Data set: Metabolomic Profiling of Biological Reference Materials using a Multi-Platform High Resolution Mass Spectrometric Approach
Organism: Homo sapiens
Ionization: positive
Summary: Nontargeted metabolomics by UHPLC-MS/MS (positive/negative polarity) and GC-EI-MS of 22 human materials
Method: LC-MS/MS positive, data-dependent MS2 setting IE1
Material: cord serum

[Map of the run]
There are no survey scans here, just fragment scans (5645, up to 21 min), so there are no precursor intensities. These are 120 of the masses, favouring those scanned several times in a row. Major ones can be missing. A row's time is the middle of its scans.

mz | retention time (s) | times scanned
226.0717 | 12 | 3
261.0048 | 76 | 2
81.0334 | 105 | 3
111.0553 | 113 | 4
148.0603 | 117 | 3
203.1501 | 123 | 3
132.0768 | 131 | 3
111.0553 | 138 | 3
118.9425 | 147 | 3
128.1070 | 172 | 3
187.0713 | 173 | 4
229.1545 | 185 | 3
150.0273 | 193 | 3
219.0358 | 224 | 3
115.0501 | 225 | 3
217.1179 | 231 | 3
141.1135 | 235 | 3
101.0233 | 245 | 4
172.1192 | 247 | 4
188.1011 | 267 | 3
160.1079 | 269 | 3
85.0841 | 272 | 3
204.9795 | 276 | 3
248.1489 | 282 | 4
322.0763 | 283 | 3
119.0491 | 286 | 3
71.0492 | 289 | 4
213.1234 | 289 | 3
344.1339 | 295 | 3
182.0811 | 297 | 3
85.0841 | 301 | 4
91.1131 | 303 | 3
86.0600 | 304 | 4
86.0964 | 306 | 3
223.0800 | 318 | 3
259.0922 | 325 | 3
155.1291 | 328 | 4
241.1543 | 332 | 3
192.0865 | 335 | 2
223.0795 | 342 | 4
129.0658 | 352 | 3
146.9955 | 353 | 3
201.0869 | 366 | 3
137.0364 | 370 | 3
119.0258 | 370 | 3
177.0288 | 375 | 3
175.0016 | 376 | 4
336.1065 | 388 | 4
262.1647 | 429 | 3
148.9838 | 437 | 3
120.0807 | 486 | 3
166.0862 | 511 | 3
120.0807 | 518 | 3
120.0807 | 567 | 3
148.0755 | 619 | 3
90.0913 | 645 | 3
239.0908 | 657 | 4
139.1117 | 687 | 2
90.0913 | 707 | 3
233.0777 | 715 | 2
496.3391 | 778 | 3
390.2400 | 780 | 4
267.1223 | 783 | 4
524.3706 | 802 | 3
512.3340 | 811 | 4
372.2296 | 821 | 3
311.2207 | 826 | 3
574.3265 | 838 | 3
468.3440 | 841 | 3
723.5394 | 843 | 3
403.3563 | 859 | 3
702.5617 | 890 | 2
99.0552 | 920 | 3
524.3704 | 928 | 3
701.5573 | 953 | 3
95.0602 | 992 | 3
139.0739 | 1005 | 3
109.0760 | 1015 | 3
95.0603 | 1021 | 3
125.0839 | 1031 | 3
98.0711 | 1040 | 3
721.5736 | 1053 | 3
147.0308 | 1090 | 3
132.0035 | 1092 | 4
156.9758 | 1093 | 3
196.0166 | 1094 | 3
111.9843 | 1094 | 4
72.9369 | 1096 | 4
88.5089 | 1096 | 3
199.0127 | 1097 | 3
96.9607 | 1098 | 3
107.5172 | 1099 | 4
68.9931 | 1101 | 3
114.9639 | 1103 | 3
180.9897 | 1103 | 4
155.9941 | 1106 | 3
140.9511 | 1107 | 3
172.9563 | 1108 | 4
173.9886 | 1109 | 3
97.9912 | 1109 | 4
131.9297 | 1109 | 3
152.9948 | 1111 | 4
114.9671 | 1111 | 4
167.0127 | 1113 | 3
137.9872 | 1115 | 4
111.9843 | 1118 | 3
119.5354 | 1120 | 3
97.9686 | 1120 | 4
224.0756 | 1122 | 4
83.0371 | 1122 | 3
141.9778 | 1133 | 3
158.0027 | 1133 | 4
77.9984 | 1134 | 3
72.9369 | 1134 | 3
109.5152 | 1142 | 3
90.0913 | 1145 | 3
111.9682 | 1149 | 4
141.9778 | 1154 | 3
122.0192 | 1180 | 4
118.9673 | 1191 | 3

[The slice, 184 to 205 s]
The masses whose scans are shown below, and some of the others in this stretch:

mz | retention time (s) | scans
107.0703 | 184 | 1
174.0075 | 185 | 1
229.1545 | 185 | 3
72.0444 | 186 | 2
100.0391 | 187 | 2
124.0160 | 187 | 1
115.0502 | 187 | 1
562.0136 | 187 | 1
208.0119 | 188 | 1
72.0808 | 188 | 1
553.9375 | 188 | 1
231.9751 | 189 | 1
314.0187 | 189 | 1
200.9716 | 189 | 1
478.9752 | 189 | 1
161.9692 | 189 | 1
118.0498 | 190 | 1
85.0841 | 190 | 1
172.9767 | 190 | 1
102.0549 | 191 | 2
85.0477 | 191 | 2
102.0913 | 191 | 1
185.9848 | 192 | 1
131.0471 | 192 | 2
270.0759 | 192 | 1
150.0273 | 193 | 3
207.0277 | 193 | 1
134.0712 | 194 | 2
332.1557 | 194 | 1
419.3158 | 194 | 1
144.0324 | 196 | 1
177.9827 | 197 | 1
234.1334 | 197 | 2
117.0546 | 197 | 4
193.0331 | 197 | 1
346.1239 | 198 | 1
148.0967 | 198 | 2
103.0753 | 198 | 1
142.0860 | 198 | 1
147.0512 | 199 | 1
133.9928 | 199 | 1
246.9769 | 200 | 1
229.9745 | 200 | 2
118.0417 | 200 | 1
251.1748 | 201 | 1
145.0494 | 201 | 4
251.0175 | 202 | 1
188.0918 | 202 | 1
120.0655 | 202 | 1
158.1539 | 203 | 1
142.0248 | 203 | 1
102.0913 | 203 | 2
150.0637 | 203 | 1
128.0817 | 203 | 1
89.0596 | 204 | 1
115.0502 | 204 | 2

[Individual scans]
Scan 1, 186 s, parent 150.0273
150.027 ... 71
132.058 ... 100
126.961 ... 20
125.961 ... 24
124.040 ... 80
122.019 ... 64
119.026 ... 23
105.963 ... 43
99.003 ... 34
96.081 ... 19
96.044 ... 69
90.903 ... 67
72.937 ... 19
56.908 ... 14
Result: Unassigned.

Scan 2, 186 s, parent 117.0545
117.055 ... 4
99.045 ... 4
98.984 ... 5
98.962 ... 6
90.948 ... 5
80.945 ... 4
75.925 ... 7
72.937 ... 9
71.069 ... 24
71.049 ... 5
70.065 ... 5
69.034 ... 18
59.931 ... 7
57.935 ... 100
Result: C5H9O3+; most likely C5H8O3 as [M+H]+. No structure assigned.

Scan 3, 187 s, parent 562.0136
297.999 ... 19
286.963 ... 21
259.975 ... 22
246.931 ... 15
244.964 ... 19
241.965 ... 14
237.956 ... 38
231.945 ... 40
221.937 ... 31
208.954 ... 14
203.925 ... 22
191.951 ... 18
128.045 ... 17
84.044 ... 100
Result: Reads as inorganic or metal-containing ion. Confidence 0.80.

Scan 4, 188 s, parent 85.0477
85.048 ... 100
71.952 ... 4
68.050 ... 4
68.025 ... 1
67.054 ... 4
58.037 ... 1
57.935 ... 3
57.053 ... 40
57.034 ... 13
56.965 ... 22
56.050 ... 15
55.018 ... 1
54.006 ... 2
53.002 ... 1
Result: The ion is C4H6NO+. What was isolated is the M+1 isotope of that ion.

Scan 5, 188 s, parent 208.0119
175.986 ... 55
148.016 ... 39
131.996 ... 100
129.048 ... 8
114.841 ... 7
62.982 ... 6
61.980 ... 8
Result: Precursor loses CH4O to 175.986. Formula candidates: C4H7N3O5P+ 0.36; C5H7ClN3O4+ 0.26.

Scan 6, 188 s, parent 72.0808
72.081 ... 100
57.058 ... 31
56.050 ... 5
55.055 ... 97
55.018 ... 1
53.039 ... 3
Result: The ion is C4H10N+. Confidence 1.00.
Peak formulas, by exact mass: m/z 55.055 C4H7+ (NH3 lost); m/z 56.050 C3H6N+ (CH4 lost); m/z 72.081 precursor

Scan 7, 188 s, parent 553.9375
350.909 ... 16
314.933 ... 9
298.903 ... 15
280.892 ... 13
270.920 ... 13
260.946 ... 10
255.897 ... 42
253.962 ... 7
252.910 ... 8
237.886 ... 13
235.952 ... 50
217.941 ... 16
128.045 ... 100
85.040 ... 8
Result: Reads as inorganic or metal-containing ion. Confidence 0.65.

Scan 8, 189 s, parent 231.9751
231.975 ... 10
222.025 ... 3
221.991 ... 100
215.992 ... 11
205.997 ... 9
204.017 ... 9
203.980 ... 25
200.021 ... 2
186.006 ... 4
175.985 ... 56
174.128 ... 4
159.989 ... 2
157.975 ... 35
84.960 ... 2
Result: Precursor loses CO to 203.980, C2H2O3 to 157.975.

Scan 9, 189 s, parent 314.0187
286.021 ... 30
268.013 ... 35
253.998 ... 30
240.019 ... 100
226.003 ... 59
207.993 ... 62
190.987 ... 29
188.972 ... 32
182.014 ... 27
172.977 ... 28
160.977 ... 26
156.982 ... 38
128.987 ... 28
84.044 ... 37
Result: Reads as iron adduct ion (FeC10H14N2O6+). Confidence 0.86.

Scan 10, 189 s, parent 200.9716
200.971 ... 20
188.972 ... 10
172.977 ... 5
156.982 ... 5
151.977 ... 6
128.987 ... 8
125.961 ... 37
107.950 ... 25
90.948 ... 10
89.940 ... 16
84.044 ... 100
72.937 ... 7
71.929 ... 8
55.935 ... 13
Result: Reads as inorganic or metal-containing ion. Confidence 0.80.

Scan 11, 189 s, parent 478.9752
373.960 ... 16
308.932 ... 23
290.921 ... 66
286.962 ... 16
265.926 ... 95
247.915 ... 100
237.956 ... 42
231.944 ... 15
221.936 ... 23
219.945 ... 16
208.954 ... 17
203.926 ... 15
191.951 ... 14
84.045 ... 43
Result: Reads as inorganic or metal-containing ion. Confidence 0.65.

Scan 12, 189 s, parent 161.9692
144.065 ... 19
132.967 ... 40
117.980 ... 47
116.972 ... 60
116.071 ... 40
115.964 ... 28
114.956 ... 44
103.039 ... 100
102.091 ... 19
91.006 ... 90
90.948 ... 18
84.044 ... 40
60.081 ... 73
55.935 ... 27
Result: Reads as inorganic or metal-containing ion. This scan alone may not settle the call. Confidence 0.78.

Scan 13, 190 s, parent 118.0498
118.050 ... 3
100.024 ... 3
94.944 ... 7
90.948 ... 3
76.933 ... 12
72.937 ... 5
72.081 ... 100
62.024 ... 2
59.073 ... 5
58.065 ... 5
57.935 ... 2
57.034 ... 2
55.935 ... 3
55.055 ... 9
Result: Tentative composition C4H8NO3+. Some main peaks are unassigned, so the spectrum may be mixed.

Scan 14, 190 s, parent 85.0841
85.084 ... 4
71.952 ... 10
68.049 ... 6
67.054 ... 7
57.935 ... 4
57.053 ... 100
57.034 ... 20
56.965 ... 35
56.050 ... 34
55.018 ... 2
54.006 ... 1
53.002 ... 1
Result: The ion is C5H10N+. What was isolated is the M+1 isotope of that ion.

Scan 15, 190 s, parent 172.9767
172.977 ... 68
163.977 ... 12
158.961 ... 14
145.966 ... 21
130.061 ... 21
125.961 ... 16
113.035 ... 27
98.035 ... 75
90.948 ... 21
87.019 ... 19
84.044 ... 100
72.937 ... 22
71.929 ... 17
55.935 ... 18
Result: Reads as inorganic or metal-containing ion. Confidence 0.80.

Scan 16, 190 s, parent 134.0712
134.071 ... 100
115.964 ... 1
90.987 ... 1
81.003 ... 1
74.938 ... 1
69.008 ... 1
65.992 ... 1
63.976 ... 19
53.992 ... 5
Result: Tentative composition C7H8N3+.

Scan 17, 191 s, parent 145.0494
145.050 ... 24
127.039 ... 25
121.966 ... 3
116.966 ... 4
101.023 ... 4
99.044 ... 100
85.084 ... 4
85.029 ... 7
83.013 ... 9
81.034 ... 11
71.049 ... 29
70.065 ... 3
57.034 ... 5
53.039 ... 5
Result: The ion is C6H9O4+. May be an in-source fragment. Confidence 1.00.
Peak formulas, by exact mass: m/z 53.039 C4H5+ (C2H4O4 lost); m/z 57.034 C3H5O+ (C3H4O3 lost); m/z 71.049 C4H7O+ (C2H2O3 lost); m/z 81.034 C5H5O+ (CH2O2 + H2O lost); m/z 83.013 C4H3O2+ (C2H6O2 lost); m/z 85.029 C4H5O2+ (C2H4O2 lost); m/z 99.044 C5H7O2+ (CH2O2 lost); m/z 127.039 C6H7O3+ (H2O lost); m/z 145.050 precursor

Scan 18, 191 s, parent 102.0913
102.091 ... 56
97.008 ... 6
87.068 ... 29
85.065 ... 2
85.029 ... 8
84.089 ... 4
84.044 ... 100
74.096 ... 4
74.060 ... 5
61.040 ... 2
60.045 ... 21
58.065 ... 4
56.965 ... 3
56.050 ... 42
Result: The ion is C5H12NO+.

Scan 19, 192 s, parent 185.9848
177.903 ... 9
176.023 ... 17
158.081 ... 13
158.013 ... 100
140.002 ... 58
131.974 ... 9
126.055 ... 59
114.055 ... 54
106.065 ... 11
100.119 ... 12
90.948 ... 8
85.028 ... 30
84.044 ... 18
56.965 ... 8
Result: No annotation.

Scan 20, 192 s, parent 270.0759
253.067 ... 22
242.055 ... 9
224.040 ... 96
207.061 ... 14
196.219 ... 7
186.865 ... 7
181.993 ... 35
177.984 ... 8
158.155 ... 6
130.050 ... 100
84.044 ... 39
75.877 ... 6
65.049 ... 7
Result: Small ions: 130.050 C5H8NO3+, 84.044 C4H6NO+. Often a marker: 84.044 (glutamate or glutamine fragment); isomers are possible.

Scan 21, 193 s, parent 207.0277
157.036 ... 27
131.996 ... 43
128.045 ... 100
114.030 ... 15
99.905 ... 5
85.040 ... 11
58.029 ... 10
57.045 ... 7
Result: Precursor loses C2H5NO2 to 131.996. Small ions: 85.040 C3H5N2O+, 58.029 C2H4NO+, 57.045 C2H5N2+. Formula candidates: C4H8N4O4P+ 0.34; C5H8ClN4O3+ 0.14.

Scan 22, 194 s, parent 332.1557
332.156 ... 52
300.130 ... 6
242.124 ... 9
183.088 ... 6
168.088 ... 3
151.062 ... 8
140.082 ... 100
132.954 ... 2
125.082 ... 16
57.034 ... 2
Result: Formula candidates: C12H22N5O6+ 0.65. If right, neutral C12H21N5O6, [M+H]+. Assuming C12H22N5O6+: assigned product ions: 300.130 C11H18N5O5+, 242.124 C9H16N5O3+, 183.088 C7H11N4O2+, 151.062 C6H7N4O+, 140.082 C6H10N3O+, 125.082 C5H9N4+.

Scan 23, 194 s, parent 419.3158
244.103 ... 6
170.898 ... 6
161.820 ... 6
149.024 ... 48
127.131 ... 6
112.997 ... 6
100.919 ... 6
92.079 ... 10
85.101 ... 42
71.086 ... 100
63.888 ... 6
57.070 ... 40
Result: C26H43O4+; most likely C26H42O4 as [M+H]+. No structure assigned. Confidence 0.95.
Peak formulas, by exact mass: m/z 57.070 C4H9+; m/z 71.086 C5H11+; m/z 85.101 C6H13+; m/z 149.024 C8H5O3+

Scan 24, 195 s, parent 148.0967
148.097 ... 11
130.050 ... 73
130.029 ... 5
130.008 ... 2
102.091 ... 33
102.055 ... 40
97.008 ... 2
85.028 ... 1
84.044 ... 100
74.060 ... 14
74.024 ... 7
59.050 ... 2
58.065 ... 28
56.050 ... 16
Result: The ion is C6H14NO3+. Confidence 1.00.
Peak formulas, by exact mass: m/z 56.050 C3H6N+ (C3H8O3 lost); m/z 58.065 C3H8N+ (C3H6O3 lost); m/z 74.024 C2H4NO2+ (C4H10O lost); m/z 74.060 C3H8NO+ (C3H6O2 lost); m/z 84.044 C4H6NO+; m/z 102.055 C4H8NO2+ (C2H6O lost); m/z 102.091 C5H12NO+ (CH2O2 lost); m/z 148.097 precursor

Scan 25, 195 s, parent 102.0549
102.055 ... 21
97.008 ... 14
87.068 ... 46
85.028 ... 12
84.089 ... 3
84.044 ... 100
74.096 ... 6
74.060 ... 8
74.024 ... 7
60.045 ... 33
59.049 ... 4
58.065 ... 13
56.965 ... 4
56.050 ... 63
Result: The ion is C4H8NO2+. Confidence 1.00.
Peak formulas, by exact mass: m/z 56.050 C3H6N+ (CH2O2 lost); m/z 58.065 C3H8N+ (CO2 lost); m/z 59.049 C3H7O+ (HNCO lost); m/z 60.045 C2H6NO+ (C2H2O lost); m/z 74.024 C2H4NO2+ (C2H4 lost); m/z 74.060 C3H8NO+ (CO lost); m/z 84.044 C4H6NO+ (H2O lost); m/z 85.028 C4H5O2+ (NH3 lost); m/z 102.055 precursor

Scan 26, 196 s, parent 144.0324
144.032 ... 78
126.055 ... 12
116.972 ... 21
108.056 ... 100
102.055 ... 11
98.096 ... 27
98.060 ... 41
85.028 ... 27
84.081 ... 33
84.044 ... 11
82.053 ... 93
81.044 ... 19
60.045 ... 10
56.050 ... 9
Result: Tentative composition C5H7ClN3+. Confidence 0.61.
Peak formulas, by exact mass: m/z 56.050 C3H6N+ (C2HClN2 lost); m/z 81.044 C4H5N2+ (CH2ClN lost); m/z 108.056 C5H6N3+ (HCl lost); m/z 144.032 precursor

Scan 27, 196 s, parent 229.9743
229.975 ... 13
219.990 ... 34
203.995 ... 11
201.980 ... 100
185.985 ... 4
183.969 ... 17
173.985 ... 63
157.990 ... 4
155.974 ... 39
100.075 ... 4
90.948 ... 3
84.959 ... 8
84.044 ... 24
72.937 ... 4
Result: Reads as inorganic or metal-containing ion. Confidence 0.80.

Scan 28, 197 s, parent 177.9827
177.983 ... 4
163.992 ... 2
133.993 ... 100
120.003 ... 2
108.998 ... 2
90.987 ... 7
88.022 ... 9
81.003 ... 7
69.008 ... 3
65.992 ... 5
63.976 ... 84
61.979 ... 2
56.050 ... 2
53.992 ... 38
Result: Tentative composition C4H3ClN3O3+. What was isolated is the M+2 isotope of that ion.

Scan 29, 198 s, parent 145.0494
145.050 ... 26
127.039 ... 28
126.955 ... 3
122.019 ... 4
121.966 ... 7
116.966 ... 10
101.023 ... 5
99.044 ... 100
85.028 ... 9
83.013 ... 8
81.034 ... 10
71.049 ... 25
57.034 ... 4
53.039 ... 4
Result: The ion is C6H9O4+. May be an in-source fragment. Confidence 1.00.
Peak formulas, by exact mass: m/z 53.039 C4H5+ (C2H4O4 lost); m/z 57.034 C3H5O+ (C3H4O3 lost); m/z 71.049 C4H7O+ (C2H2O3 lost); m/z 81.034 C5H5O+ (CH2O2 + H2O lost); m/z 83.013 C4H3O2+ (C2H6O2 lost); m/z 85.028 C4H5O2+ (C2H4O2 lost); m/z 99.044 C5H7O2+ (CH2O2 lost); m/z 101.023 C4H5O3+ (C2H4O lost); m/z 127.039 C6H7O3+ (H2O lost); m/z 145.050 precursor

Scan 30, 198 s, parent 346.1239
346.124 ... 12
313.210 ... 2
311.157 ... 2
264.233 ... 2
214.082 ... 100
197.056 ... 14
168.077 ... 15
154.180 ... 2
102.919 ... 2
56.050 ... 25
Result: [M+H]+ of C13H19N3O8; best candidate, uncertain: 3-(3-amino-3-carboxypropyl)uridine, NC(CCn1c(=O)ccn(C2OC(CO)C(O)C2O)c1=O)C(=O)O. Confidence 0.66.
Peak formulas, by exact mass: m/z 56.050 C3H6N+; m/z 168.077 C7H10N3O2+; m/z 197.056 C8H9N2O4+; m/z 214.082 C8H12N3O4+; m/z 346.124 precursor
Chance of each structure for C13H19N3O8 [M+H]+: 3-(3-amino-3-carboxypropyl)uridine, NC(CCn1c(=O)ccn(C2OC(CO)C(O)C2O)c1=O)C(=O)O: 66%; none of these: 34%

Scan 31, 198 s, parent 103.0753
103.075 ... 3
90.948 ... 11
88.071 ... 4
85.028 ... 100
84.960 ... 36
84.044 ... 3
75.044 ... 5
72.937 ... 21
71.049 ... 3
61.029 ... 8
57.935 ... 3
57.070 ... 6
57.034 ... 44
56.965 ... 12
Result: C5H11O2+; most likely C5H10O2 as [M+H]+. No structure assigned.

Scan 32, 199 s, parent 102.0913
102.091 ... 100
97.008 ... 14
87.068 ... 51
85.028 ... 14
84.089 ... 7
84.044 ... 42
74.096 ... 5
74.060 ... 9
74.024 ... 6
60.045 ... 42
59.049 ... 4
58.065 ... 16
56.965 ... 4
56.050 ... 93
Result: The ion is C5H12NO+. Confidence 1.00.
Peak formulas, by exact mass: m/z 56.050 C3H6N+ (C2H6O lost); m/z 58.065 C3H8N+ (C2H4O lost); m/z 59.049 C3H7O+ (C2H5N lost); m/z 60.045 C2H6NO+ (C3H6 lost); m/z 74.060 C3H8NO+ (C2H4 lost); m/z 74.096 C4H12N+ (CO lost); m/z 102.091 precursor

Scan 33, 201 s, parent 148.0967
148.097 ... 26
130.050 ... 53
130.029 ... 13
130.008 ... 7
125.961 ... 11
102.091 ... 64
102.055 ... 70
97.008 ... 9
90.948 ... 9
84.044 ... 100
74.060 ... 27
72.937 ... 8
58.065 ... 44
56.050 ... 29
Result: The ion is C6H14NO3+. Confidence 1.00.
Peak formulas, by exact mass: m/z 56.050 C3H6N+ (C3H8O3 lost); m/z 58.065 C3H8N+ (C3H6O3 lost); m/z 74.060 C3H8NO+ (C3H6O2 lost); m/z 84.044 C4H6NO+; m/z 102.055 C4H8NO2+ (C2H6O lost); m/z 102.091 C5H12NO+ (CH2O2 lost); m/z 148.097 precursor

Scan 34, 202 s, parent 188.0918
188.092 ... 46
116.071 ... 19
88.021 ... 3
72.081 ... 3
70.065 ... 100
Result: C8H14NO4+; most likely C8H13NO4 as [M+H]+. No structure assigned. Confidence 0.94.
Peak formulas, by exact mass: m/z 70.065 C4H8N+; m/z 116.071 C5H10NO2+ (C3H4O2 lost); m/z 188.092 precursor
Chance of each structure for C8H13NO4 [M+H]+: 2-[(2S)-pyrrolidine-2-carbonyl]oxypropanoic acid, CC(OC(=O)C1CCCN1)C(=O)O: 10%; none of these: 90%

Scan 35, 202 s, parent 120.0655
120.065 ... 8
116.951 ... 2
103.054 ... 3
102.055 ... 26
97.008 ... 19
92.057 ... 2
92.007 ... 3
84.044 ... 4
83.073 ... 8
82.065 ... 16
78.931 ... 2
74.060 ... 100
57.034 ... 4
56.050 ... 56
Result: The ion is C4H10NO3+. Confidence 1.00.
Peak formulas, by exact mass: m/z 56.050 C3H6N+ (CH2O2 + H2O lost); m/z 74.060 C3H8NO+ (CH2O2 lost); m/z 84.044 C4H6NO+ (2 H2O lost); m/z 102.055 C4H8NO2+ (H2O lost); m/z 120.065 precursor

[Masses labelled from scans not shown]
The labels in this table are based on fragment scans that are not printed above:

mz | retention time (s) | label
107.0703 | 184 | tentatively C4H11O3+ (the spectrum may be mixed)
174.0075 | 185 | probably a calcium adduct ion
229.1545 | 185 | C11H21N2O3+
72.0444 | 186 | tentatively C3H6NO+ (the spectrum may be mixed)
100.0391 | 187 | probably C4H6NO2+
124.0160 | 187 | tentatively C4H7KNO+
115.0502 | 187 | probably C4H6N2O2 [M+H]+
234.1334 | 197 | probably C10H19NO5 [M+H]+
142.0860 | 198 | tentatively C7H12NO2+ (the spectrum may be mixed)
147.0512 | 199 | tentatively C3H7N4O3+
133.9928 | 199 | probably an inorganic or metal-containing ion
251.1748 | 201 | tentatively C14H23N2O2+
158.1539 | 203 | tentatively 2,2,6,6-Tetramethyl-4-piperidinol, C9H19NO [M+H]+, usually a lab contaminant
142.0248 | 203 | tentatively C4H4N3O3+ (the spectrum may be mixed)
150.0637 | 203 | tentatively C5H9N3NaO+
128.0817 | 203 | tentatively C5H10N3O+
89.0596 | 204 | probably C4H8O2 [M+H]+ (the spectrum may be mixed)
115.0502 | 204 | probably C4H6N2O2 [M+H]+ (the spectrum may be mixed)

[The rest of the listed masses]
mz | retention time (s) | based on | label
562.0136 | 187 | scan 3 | probably an inorganic or metal-containing ion
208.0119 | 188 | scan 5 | unknown
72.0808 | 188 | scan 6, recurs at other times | C4H10N+ (perhaps background, or a peak's tail)
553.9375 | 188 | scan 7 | probably an inorganic or metal-containing ion
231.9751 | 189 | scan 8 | unknown
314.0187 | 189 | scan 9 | probably an iron adduct ion
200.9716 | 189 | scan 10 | probably an inorganic or metal-containing ion
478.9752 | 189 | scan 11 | probably an inorganic or metal-containing ion
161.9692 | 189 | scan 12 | probably an inorganic or metal-containing ion
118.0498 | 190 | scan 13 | tentatively C4H8NO3+ (the spectrum may be mixed)
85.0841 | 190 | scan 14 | perhaps an isotope peak of C5H10N+
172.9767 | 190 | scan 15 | probably an inorganic or metal-containing ion
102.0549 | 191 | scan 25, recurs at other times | C4H8NO2+ (perhaps background, or a peak's tail)
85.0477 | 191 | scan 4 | perhaps an isotope peak of C4H6NO+
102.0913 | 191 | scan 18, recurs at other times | probably C5H12NO+ (perhaps background, or a peak's tail)
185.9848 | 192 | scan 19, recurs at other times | unknown (perhaps background, or a peak's tail)
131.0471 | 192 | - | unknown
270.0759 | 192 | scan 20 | unknown
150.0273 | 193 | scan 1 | unknown
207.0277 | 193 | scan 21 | unknown
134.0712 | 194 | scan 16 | tentatively C7H8N3+
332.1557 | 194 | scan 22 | unknown
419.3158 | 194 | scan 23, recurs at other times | probably C26H42O4 [M+H]+ (perhaps background, or a peak's tail)
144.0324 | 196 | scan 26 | tentatively C5H7ClN3+
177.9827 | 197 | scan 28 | perhaps an isotope peak of C4H3ClN3O3+
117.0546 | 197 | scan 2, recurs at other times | probably C5H8O3 [M+H]+ (perhaps background, or a peak's tail)
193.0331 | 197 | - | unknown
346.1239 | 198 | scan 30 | tentatively 3-(3-amino-3-carboxypropyl)uridine, C13H19N3O8 [M+H]+
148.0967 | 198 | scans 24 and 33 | C6H14NO3+
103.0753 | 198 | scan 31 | probably C5H10O2 [M+H]+
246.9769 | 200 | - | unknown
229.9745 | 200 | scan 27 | probably an inorganic or metal-containing ion
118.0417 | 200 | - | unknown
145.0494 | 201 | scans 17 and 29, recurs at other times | C6H9O4+ (perhaps background, or a peak's tail)
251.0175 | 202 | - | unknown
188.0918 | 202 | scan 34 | probably C8H13NO4 [M+H]+
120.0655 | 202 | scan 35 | C4H10NO3+
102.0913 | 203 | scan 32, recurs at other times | C5H12NO+ (perhaps background, or a peak's tail)